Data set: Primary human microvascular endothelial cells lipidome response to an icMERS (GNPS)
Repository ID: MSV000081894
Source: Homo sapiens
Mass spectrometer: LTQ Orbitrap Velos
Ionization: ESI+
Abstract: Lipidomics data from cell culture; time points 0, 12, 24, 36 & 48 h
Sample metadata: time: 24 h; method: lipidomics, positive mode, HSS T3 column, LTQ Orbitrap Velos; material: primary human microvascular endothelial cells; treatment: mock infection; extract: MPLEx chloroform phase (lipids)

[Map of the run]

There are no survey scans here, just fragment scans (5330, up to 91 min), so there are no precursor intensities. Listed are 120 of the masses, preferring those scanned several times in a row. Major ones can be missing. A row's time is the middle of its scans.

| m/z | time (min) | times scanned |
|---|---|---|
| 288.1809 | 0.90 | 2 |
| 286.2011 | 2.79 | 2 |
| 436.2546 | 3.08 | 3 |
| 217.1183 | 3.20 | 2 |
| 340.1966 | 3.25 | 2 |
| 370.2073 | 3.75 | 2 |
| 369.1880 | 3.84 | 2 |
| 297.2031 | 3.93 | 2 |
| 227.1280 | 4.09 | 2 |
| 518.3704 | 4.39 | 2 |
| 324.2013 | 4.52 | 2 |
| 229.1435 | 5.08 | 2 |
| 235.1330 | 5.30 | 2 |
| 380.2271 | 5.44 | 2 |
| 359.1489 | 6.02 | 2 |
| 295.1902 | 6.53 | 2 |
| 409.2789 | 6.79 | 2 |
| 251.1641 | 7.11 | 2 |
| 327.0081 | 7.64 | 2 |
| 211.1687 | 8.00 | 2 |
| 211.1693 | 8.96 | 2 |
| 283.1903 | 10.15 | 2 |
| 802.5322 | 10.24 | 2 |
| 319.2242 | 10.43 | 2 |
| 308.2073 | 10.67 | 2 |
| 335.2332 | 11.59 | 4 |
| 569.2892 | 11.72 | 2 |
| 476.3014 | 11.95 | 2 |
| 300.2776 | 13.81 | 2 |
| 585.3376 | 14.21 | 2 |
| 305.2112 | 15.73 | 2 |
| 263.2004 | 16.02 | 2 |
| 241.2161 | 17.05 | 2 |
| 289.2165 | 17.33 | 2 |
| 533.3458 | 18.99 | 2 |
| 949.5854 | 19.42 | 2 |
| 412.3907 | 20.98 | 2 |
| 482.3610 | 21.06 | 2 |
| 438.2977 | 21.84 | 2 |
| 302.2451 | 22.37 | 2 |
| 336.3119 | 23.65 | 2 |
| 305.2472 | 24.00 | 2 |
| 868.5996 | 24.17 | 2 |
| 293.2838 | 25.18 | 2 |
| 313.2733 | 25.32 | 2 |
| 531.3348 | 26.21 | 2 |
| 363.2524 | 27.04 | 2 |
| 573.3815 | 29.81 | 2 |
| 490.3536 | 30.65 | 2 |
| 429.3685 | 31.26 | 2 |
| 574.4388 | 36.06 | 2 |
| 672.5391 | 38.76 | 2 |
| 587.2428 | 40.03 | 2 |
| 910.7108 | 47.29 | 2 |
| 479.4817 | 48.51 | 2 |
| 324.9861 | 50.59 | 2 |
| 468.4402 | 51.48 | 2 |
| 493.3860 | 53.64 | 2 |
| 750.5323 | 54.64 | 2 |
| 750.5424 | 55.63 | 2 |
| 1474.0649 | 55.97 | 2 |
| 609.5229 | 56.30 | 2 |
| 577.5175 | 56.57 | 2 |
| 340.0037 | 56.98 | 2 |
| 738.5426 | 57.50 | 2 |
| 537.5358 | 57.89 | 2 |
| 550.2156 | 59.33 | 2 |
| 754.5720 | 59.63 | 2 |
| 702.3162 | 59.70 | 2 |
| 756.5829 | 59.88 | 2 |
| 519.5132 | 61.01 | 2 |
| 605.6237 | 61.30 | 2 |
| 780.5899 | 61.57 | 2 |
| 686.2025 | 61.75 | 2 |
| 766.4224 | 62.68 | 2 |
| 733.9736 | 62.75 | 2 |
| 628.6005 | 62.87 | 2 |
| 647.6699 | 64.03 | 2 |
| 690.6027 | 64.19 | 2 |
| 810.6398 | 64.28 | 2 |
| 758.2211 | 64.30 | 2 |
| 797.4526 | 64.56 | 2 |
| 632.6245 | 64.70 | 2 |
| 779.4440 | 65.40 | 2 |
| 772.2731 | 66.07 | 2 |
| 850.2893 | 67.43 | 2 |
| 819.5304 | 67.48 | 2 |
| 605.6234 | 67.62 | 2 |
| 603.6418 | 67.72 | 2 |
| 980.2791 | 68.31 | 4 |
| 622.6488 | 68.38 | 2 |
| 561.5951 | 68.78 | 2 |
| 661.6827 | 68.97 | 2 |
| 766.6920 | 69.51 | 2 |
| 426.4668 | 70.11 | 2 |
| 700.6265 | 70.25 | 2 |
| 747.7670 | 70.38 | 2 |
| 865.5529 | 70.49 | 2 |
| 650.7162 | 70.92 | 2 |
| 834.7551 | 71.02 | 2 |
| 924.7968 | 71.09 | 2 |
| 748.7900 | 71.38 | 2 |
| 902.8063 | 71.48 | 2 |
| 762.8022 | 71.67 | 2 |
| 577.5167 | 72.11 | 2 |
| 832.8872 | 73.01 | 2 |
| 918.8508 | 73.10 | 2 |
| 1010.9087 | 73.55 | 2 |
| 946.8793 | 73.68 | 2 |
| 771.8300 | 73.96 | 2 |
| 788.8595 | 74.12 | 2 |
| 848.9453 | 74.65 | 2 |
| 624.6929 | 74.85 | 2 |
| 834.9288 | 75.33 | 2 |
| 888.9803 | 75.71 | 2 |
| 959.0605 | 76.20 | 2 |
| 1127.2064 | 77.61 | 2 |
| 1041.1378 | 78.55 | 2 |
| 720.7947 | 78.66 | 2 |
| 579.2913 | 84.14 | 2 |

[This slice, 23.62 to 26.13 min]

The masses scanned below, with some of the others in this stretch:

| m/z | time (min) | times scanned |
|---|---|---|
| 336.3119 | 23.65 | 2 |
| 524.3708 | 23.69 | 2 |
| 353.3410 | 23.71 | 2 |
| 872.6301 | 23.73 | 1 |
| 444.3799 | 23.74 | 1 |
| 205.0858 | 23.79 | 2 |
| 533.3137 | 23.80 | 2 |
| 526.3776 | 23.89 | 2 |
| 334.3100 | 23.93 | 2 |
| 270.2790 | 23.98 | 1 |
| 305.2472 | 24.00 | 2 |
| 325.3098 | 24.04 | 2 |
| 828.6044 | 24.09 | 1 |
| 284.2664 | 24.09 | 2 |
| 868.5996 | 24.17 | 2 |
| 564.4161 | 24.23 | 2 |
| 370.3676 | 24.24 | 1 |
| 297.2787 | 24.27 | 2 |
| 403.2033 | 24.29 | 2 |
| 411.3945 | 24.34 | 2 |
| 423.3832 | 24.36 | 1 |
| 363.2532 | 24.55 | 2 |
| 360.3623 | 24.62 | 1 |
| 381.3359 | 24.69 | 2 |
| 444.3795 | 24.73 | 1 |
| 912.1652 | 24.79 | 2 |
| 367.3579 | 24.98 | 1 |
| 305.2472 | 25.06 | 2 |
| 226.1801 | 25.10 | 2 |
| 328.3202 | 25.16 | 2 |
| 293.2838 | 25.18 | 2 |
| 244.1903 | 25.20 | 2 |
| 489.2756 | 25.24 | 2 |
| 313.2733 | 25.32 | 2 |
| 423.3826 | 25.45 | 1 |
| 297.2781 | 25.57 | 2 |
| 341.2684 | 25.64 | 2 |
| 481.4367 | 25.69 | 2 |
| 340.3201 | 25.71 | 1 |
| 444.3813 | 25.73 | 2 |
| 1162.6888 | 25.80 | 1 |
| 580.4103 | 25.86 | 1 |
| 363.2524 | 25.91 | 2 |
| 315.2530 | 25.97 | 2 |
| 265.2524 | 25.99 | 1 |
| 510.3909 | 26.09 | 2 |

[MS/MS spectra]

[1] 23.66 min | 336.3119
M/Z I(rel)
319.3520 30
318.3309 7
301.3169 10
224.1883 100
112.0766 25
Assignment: Ion formula C19H38N5+; adduct and structure open. A better scan would help confirm this.

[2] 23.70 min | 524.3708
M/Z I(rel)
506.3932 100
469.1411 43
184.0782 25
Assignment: Ion formula C26H55NO7P+; adduct and structure open. Much of the strong signal is not assigned to this ion.

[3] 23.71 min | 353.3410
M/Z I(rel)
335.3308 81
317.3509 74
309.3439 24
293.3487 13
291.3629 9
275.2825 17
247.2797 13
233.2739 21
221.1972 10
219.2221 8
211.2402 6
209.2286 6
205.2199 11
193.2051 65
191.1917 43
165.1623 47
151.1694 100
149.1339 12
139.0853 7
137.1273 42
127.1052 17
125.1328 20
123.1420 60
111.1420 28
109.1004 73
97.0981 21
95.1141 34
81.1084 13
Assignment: Tentative composition C23H45O2+. Much of the strong signal is not assigned to this ion.

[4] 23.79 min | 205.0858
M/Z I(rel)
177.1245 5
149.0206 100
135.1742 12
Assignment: C12H13O3+; most likely C12H12O3 as [M+H]+. No structure assigned. Much of the strong signal is not assigned to this ion.

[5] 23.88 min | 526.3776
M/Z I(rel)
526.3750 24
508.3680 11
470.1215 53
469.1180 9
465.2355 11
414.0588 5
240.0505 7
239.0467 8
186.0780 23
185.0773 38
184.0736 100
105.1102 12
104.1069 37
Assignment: Tentative composition C26H55NO7P+. The selected precursor is its M+2 isotope peak.

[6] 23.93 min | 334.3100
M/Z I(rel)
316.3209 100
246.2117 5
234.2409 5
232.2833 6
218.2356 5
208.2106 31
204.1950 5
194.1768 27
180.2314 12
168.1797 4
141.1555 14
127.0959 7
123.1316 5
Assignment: Ion formula C22H40NO+; adduct and structure open. A better scan would help confirm this. Much of the strong signal is not assigned to this ion.

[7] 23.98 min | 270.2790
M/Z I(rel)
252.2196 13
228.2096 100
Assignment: Tentative composition C17H36NO+. Much of the strong signal is not assigned to this ion.

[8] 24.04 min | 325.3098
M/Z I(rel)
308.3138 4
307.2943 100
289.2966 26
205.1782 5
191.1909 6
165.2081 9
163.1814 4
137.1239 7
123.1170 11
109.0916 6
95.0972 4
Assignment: Ion formula C21H41O2+; adduct and structure open. A better scan would help confirm this. Much of the strong signal is not assigned to this ion.

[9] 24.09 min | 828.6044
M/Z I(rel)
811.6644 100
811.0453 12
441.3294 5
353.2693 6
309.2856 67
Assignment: Ion formula C42H86NO14+; adduct and structure open. A better scan would help confirm this. Much of the strong signal is not assigned to this ion.

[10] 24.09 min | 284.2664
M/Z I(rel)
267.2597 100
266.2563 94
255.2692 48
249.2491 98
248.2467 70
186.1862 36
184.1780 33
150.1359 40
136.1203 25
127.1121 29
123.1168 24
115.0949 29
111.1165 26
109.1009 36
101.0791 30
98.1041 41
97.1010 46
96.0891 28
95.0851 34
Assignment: Neutral losses: H2O to 266.2563, 2 H2O to 248.2467. No formula scored well. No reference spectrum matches.

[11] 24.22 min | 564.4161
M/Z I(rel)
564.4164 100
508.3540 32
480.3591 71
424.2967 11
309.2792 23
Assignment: Tentative composition C35H54N3O3+.
Peaks: 309.2792 C20H37O2+; 424.2967 C26H38N3O2+; 480.3591 C30H46N3O2+ loss of C5H8O; 508.3540 C31H46N3O3+ loss of C4H8; 564.4164 C35H54N3O3+ (precursor)

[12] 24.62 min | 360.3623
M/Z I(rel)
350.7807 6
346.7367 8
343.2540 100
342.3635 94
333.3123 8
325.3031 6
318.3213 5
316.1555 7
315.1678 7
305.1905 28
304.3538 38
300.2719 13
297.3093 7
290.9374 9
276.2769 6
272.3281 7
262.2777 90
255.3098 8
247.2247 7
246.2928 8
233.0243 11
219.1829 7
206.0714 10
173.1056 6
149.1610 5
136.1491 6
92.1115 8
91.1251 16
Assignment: Tentative composition C25H46N+.

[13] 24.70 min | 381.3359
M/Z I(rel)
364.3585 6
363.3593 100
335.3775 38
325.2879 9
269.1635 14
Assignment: Ion formula C24H45O3+; adduct and structure open. A better scan would help confirm this. Much of the strong signal is not assigned to this ion.

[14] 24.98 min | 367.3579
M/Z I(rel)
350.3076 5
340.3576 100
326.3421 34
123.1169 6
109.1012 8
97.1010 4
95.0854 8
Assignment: Fragments with one fitting formula: 123.1169 C9H15+, 109.1012 C8H13+, 95.0854 C7H11+. No formula scored well. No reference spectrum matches.

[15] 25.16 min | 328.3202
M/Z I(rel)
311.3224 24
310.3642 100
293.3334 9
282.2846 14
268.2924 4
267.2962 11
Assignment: Tentative composition C20H42NO2+. Much of the strong signal is not assigned to this ion.

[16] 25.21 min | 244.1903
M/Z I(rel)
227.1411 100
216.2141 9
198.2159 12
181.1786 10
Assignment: Tentative composition C13H26NO3+. A better scan would help confirm this. Much of the strong signal is not assigned to this ion.

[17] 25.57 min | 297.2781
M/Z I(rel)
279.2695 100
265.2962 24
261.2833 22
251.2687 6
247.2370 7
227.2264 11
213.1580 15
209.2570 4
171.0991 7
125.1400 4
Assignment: Tentative composition C19H37O2+. Possibly formed in the source.

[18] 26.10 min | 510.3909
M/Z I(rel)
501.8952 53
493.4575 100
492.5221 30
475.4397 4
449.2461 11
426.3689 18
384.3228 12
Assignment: Tentative composition C26H57NO6P+. Much of the strong signal is not assigned to this ion.

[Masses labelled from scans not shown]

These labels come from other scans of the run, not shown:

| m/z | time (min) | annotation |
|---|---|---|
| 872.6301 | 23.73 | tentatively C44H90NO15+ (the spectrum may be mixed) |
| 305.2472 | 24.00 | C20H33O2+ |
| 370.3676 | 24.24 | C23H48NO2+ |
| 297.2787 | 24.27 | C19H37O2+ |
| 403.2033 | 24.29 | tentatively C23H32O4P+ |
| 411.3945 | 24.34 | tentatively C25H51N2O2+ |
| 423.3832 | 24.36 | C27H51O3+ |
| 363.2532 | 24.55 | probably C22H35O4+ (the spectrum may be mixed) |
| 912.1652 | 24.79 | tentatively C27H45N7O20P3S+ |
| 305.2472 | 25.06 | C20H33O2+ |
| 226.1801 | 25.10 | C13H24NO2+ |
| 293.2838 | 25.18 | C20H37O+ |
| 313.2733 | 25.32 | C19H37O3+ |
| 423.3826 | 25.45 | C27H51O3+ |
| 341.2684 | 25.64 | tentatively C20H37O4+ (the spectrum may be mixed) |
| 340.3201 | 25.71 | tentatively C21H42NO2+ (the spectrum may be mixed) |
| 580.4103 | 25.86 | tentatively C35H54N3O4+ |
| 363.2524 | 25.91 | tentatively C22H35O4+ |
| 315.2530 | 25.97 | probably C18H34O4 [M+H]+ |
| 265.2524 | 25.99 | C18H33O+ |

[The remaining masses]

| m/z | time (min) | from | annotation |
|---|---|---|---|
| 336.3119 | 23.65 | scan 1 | probably C19H38N5+ |
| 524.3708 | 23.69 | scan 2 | probably C26H55NO7P+ (the spectrum may be mixed) |
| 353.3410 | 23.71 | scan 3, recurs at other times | tentatively C23H45O2+ (the spectrum may be mixed) (perhaps background, or a peak's tail) |
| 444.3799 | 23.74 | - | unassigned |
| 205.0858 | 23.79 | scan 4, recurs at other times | probably C12H12O3 [M+H]+ (the spectrum may be mixed) (perhaps background, or a peak's tail) |
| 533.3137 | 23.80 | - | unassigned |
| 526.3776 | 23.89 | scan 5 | perhaps an isotope peak of C26H55NO7P+ |
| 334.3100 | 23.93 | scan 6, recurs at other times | probably C22H40NO+ (the spectrum may be mixed) (perhaps background, or a peak's tail) |
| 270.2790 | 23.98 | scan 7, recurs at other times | tentatively C17H36NO+ (the spectrum may be mixed) (perhaps background, or a peak's tail) |
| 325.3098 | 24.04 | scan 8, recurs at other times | probably C21H41O2+ (the spectrum may be mixed) (perhaps background, or a peak's tail) |
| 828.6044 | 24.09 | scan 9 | probably C42H86NO14+ (the spectrum may be mixed) |
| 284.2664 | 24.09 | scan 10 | unassigned |
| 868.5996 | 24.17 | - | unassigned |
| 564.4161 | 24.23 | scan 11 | tentatively C35H54N3O3+ |
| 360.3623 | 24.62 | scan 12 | tentatively C25H46N+ |
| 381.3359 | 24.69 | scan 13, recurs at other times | probably C24H45O3+ (the spectrum may be mixed) (perhaps background, or a peak's tail) |
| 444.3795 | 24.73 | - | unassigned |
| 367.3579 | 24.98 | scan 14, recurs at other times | unassigned (perhaps background, or a peak's tail) |
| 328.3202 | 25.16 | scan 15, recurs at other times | tentatively C20H42NO2+ (the spectrum may be mixed) (perhaps background, or a peak's tail) |
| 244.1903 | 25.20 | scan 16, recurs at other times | tentatively C13H26NO3+ (the spectrum may be mixed) (perhaps background, or a peak's tail) |
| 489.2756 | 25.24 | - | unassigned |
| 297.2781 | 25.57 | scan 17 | tentatively C19H37O2+ |
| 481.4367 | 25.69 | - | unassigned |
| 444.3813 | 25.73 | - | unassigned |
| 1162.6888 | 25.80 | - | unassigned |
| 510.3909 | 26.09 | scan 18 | tentatively C26H57NO6P+ (the spectrum may be mixed) |